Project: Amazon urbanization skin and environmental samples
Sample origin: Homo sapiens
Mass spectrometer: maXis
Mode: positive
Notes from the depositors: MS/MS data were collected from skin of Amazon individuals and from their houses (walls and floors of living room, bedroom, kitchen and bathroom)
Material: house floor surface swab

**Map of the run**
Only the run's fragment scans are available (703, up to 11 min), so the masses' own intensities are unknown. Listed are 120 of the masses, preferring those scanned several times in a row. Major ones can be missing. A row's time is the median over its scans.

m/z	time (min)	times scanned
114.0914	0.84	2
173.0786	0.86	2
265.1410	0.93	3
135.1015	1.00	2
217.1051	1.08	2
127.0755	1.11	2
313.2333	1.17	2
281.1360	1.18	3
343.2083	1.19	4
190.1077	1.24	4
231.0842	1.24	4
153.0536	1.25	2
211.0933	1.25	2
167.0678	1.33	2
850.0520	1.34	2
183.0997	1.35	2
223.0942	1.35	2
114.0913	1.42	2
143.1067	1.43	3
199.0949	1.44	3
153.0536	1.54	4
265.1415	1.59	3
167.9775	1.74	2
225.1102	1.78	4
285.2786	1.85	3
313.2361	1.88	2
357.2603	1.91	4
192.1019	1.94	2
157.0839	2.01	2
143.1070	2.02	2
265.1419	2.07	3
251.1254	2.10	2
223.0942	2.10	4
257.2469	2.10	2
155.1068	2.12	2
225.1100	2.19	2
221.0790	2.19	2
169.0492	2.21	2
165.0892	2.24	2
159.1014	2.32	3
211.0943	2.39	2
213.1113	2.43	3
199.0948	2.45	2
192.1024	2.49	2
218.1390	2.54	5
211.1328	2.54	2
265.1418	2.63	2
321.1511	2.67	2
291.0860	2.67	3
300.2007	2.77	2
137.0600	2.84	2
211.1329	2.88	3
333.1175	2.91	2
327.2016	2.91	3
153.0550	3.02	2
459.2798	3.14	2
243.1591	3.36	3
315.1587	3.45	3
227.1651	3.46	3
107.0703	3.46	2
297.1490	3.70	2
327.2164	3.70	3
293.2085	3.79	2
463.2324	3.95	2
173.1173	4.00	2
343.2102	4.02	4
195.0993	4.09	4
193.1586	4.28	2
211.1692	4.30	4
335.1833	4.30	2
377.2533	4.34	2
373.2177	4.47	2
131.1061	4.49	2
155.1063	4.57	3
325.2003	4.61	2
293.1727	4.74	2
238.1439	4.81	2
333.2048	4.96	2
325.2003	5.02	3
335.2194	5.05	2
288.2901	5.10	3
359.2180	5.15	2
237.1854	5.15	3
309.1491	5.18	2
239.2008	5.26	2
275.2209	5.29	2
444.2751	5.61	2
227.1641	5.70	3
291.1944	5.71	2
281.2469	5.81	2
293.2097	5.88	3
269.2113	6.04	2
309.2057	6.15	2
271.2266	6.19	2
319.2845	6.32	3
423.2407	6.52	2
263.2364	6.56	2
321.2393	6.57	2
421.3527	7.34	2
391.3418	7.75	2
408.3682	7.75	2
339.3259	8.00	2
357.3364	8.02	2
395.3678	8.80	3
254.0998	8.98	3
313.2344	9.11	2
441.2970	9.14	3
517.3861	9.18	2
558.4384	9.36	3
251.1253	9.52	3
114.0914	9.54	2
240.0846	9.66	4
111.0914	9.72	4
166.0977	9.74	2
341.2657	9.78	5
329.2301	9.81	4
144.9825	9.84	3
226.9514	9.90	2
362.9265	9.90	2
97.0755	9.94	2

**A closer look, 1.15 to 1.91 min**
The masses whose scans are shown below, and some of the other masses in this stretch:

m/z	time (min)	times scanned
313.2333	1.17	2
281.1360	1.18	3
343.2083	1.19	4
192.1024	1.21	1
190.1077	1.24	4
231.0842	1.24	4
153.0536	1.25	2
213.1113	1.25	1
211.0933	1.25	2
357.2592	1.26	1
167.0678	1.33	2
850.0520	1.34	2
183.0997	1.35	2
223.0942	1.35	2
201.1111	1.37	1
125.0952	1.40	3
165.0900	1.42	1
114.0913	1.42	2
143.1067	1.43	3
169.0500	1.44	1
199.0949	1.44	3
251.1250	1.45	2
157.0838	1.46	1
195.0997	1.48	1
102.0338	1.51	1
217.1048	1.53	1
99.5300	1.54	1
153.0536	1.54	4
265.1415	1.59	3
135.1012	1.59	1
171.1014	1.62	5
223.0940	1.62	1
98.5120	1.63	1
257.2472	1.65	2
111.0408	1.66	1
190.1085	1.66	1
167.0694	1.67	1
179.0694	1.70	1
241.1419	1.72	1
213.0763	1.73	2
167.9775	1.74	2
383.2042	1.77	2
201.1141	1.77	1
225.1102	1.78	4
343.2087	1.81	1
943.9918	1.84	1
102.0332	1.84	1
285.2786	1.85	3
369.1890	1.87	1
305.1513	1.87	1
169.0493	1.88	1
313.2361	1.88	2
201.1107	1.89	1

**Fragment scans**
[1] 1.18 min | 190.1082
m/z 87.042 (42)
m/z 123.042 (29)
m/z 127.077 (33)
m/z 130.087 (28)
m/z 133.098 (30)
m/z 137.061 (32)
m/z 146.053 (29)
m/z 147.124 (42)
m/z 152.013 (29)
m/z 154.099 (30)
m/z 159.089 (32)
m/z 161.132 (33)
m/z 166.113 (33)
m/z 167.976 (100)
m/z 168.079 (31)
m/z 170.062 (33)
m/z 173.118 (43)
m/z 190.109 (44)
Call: Tentative composition C8H16NO4+. A better scan would help confirm this. Some main peaks are unassigned, so the spectrum may be mixed.

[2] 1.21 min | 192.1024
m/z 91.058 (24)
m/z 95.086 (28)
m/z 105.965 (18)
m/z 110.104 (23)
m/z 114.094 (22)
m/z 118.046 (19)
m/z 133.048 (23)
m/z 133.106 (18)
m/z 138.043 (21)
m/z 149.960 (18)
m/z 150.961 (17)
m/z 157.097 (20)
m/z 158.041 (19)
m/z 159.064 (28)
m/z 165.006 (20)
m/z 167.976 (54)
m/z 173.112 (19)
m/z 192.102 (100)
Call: Tentative composition C11H14NO2+. Some main peaks are unassigned, so the spectrum may be mixed.

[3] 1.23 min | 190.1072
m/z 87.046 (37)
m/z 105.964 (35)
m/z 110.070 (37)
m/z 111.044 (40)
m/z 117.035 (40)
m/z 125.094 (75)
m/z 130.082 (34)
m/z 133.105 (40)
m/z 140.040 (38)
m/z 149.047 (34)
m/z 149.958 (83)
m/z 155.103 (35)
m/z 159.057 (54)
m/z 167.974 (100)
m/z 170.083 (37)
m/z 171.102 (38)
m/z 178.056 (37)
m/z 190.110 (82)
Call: Unknown.

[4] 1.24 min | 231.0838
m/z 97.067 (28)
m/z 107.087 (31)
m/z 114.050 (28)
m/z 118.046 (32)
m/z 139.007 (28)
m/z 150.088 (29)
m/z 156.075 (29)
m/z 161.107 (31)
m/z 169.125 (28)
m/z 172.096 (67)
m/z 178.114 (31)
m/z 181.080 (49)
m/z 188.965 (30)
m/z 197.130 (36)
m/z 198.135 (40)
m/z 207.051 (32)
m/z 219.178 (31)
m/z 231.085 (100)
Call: No annotation.

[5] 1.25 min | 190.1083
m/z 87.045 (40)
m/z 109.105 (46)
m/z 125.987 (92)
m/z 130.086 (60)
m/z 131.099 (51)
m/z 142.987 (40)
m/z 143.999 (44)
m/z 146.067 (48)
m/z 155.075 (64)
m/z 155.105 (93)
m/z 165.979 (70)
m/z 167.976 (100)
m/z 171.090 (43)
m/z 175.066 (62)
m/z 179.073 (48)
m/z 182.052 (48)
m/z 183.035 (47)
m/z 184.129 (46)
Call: Tentative composition C8H16NO4+. A better scan would help confirm this. Some main peaks are unassigned, so the spectrum may be mixed.

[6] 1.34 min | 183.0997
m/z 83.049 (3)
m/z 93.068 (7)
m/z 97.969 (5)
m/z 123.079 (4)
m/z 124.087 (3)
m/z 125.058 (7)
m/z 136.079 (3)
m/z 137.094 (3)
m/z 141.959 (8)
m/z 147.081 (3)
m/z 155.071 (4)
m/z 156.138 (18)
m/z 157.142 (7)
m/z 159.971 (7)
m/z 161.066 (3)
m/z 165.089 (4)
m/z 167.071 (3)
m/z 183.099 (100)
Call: Tentative composition C6H11N6O+. A better scan would help confirm this.

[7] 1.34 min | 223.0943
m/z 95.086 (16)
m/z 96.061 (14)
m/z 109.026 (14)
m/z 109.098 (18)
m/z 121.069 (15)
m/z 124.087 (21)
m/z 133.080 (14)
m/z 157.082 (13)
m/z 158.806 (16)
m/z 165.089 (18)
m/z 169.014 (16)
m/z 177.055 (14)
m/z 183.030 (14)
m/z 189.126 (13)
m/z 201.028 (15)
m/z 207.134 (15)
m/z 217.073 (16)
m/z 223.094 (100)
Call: Tentative composition C10H16NaO4+. Some main peaks are unassigned, so the spectrum may be mixed.

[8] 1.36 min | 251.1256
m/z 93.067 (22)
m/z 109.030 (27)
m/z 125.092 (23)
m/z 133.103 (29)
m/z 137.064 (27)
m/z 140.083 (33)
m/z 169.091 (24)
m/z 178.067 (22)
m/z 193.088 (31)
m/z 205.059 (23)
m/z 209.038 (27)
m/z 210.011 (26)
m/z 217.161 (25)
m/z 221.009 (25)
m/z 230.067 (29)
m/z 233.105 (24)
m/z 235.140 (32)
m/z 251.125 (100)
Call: Tentative composition C12H20NaO4+. Some main peaks are unassigned, so the spectrum may be mixed.

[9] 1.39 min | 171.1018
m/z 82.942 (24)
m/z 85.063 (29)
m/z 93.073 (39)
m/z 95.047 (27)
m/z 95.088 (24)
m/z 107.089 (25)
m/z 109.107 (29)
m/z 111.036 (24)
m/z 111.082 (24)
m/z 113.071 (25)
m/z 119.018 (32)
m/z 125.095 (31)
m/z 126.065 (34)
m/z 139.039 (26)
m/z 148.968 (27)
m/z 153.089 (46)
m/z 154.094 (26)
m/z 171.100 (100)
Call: Ion C9H15O3+, likely [M+H]+ of C9H14O3; structure open. Some main peaks are unassigned, so the spectrum may be mixed.

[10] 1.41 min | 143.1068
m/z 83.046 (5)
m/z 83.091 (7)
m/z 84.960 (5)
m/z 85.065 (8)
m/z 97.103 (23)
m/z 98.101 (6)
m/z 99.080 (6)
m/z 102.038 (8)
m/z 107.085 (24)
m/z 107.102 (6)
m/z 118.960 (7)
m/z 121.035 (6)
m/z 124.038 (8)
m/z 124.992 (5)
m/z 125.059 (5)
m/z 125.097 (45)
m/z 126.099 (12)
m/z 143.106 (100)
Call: Ion C8H15O2+, likely [M+H]+ of C8H14O2; structure open.

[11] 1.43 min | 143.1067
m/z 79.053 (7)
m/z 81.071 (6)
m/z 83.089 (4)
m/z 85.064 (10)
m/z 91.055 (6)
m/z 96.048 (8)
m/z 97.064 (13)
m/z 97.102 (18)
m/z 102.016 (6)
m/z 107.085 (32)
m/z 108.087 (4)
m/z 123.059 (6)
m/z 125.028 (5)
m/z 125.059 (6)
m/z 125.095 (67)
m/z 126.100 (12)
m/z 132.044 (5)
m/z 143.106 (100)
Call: Ion C8H15O2+, likely [M+H]+ of C8H14O2; structure open. A better scan would help confirm this.
Annotated peaks: 143.106 = C8H15O2+ precursor | 125.095 = C8H13O+ (loss of H2O) | 107.085 = C8H11+ (loss of 2 H2O) | 97.102 = C7H13+ (loss of CH2O2) | 91.055 = C7H7+ | 85.064 = C5H9O+ (loss of C3H6O) | 81.071 = C6H9+ (loss of C2H6O2)

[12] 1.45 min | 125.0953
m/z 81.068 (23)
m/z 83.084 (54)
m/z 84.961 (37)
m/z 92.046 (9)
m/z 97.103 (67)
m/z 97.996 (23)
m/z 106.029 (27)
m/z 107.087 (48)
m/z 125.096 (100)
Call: Tentative composition C8H13O+. Another ion of the same compound would help confirm this.

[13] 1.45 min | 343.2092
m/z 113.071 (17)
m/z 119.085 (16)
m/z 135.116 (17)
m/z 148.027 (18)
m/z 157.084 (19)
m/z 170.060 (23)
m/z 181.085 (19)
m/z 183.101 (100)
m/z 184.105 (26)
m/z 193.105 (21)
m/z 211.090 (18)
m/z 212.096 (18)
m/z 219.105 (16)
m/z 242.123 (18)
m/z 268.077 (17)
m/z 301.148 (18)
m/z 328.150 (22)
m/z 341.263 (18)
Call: Small ions: 119.085 C9H11+, 113.071 C5H9N2O+.

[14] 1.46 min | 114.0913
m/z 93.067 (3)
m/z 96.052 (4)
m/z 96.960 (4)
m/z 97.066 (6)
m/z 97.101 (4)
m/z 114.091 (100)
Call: Composition C6H12NO+; not identified further.

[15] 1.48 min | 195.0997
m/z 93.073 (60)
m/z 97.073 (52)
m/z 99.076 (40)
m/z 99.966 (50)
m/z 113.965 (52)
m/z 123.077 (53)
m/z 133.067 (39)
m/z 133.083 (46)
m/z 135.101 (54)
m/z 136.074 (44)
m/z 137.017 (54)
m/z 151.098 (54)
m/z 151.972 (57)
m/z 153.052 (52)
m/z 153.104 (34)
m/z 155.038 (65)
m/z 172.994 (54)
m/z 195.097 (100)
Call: Mass differences fit C3H6 to 153.052.

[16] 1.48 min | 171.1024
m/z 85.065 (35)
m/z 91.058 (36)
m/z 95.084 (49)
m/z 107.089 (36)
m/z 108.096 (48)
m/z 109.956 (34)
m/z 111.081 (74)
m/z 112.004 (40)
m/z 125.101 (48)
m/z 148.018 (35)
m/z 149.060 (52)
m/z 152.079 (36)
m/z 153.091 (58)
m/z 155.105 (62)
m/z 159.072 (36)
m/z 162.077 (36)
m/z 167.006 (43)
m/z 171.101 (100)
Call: Ion C9H15O3+, likely [M+H]+ of C9H14O3; structure open. Some main peaks are unassigned, so the spectrum may be mixed.

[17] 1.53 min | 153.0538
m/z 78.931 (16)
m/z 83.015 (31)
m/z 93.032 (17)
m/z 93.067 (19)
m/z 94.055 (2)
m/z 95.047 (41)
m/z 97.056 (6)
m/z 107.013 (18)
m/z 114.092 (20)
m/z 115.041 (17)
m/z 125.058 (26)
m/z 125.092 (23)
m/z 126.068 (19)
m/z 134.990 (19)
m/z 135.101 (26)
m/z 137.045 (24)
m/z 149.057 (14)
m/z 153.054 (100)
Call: Tentative composition C8H9O3+. A better scan would help confirm this. Some main peaks are unassigned, so the spectrum may be mixed.

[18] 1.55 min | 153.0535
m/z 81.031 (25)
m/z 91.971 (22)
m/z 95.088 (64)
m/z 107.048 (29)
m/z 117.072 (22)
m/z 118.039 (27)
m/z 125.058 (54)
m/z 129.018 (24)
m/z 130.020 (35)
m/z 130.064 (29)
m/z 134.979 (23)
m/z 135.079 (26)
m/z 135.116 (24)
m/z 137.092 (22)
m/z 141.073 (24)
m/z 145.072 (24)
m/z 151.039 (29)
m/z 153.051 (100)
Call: Mass differences fit CO to 125.058, CH2O2 to 107.048.

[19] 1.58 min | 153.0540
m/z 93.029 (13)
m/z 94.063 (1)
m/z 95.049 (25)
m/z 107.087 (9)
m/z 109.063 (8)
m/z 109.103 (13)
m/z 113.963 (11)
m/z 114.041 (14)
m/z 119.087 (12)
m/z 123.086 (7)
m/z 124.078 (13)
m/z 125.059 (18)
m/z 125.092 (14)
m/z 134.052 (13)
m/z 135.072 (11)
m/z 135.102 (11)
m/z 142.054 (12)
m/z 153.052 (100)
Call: Mass differences fit CO to 125.059, CO2 to 109.063.

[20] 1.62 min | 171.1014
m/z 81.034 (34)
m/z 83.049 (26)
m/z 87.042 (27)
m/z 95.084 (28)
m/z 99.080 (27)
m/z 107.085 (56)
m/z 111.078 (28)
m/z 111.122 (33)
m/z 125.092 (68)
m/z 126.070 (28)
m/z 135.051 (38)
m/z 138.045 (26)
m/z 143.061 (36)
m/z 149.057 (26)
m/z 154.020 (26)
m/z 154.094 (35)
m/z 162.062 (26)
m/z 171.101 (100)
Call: Tentative composition C9H15O3+. Some main peaks are unassigned, so the spectrum may be mixed.

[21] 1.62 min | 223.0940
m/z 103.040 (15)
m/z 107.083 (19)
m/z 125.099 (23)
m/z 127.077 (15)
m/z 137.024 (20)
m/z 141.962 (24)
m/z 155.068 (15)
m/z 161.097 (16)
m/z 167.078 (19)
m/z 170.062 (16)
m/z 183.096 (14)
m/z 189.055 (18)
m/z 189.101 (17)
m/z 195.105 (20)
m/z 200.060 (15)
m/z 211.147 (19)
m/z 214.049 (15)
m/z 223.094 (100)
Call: Tentative composition C10H16NaO4+. Another ion of the same compound would help confirm this. Some main peaks are unassigned, so the spectrum may be mixed.

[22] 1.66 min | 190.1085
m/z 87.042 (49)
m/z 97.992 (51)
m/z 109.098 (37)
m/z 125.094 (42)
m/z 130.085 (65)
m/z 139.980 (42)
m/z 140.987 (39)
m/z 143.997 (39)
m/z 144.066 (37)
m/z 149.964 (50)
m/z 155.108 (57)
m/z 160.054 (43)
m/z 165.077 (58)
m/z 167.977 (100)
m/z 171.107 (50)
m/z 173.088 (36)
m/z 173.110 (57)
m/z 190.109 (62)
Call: Mass differences fit C2H6O to 144.066. Small ions: 144.066 C6H10NO3+.

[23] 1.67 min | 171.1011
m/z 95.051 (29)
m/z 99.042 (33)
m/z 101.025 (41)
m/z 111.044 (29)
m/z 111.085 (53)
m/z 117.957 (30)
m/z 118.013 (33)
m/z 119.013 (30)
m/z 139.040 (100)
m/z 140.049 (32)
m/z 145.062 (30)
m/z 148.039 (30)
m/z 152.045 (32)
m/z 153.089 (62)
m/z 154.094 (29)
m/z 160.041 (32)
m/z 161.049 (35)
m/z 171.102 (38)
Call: Tentative composition C9H15O3+. Some main peaks are unassigned, so the spectrum may be mixed.

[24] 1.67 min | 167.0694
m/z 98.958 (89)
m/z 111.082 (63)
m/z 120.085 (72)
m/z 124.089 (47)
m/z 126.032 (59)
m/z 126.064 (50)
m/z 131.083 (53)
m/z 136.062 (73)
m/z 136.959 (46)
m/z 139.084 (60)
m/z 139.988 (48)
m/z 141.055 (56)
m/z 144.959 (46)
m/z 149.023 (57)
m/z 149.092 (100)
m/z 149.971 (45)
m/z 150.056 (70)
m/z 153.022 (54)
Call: Unassigned.

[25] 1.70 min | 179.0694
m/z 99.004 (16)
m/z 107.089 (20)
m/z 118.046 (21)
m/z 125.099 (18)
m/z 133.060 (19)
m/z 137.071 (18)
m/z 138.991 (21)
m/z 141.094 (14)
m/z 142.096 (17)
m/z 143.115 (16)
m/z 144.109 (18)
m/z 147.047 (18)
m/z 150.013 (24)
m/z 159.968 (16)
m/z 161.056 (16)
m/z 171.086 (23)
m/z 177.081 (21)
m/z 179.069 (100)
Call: Tentative composition C10H11O3+. The call may need more than this one scan. Some main peaks are unassigned, so the spectrum may be mixed.

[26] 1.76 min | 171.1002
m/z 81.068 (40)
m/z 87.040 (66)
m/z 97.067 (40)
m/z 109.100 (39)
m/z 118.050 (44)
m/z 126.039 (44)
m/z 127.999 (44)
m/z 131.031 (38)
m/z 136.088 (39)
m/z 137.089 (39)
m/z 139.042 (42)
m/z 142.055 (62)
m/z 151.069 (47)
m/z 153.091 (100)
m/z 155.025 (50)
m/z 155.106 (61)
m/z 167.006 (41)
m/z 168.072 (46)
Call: No annotation.

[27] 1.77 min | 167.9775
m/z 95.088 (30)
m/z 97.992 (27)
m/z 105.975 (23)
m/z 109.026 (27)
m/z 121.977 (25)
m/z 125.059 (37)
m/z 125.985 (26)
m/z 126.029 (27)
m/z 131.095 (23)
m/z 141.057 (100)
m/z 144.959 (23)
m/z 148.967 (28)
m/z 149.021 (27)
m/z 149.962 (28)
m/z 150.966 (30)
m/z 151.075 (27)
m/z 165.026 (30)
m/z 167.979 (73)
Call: No annotation.

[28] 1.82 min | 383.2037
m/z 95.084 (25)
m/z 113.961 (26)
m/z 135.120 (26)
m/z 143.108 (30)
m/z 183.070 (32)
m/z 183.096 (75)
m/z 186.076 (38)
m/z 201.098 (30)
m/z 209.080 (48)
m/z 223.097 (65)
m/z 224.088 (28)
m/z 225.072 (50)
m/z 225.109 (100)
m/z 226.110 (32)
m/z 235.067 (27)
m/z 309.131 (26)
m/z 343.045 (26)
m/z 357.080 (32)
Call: Small ions: 143.108 C8H15O2+.

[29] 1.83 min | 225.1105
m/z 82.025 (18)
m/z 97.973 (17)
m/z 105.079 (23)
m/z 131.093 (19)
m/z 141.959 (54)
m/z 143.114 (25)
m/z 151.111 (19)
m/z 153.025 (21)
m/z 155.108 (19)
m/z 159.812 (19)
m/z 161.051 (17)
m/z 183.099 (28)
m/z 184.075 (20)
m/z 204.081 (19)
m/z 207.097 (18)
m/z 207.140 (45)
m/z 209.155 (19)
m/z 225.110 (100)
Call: Mass differences fit C2H2O to 183.099, C2H2O3 to 151.111. Small ions: 155.108 C9H15O2+.

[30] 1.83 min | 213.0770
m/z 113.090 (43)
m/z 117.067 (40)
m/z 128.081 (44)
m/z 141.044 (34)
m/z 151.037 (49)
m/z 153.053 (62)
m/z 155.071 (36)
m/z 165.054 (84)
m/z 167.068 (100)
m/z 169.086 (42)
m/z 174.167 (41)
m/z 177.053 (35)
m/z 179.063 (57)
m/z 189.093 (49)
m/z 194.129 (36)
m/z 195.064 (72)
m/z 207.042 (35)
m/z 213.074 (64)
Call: Tentative composition C10H13O5+. Some main peaks are unassigned, so the spectrum may be mixed.

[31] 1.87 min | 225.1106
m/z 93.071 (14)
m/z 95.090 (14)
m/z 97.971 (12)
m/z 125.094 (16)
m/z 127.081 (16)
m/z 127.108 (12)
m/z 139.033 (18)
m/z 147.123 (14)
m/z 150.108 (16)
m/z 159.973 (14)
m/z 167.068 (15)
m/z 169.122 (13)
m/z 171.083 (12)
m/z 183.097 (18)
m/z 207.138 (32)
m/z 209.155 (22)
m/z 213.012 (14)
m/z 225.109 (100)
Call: Unknown.

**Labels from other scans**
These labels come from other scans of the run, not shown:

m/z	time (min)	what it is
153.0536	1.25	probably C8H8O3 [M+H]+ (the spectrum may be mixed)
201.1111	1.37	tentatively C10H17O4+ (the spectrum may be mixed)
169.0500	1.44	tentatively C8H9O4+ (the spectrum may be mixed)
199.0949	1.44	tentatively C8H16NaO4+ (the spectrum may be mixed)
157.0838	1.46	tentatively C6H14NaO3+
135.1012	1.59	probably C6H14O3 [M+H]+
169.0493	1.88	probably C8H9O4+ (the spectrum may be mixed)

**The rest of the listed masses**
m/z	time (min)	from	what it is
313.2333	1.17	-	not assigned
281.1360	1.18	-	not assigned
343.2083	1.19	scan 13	not assigned
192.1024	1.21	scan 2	tentatively C11H14NO2+ (the spectrum may be mixed)
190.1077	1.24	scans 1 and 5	tentatively C8H16NO4+ (the spectrum may be mixed)
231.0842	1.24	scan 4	not assigned
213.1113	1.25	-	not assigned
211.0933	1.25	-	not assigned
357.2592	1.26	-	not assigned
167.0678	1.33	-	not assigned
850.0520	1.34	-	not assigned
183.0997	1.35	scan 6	tentatively C6H11N6O+
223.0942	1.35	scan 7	tentatively C10H16NaO4+ (the spectrum may be mixed)
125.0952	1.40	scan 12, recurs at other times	tentatively C8H13O+ (perhaps background, or a peak's tail)
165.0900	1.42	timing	probably [M+Na]+ of the molecule that gives 143.1067 (C8H14O2)
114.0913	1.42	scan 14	probably C6H12NO+
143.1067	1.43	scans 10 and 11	probably C8H14O2 [M+H]+
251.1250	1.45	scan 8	tentatively C12H20NaO4+ (the spectrum may be mixed)
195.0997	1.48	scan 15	not assigned
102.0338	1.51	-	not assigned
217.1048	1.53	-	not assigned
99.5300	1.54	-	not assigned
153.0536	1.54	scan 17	tentatively C8H9O3+ (the spectrum may be mixed)
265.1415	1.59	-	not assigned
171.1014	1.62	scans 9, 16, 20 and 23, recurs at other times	probably C9H14O3 [M+H]+ (the spectrum may be mixed) (perhaps background, or a peak's tail)
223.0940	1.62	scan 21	tentatively C10H16NaO4+ (the spectrum may be mixed)
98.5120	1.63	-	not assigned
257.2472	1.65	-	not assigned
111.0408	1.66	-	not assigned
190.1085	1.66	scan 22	not assigned
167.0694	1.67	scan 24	not assigned
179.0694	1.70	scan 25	tentatively C10H11O3+ (the spectrum may be mixed)
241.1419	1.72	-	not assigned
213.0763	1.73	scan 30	tentatively C10H13O5+ (the spectrum may be mixed)
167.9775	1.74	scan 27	not assigned
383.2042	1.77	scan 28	not assigned
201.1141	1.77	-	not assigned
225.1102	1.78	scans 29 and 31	not assigned
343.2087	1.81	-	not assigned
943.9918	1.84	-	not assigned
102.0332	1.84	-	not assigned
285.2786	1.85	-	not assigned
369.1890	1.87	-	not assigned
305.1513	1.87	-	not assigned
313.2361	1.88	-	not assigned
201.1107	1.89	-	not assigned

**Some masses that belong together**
- At 1.43 min, 2 masses probably come from one molecule, C8H14O2: 143.1067 [M+H]+ and 165.0900 [M+Na]+.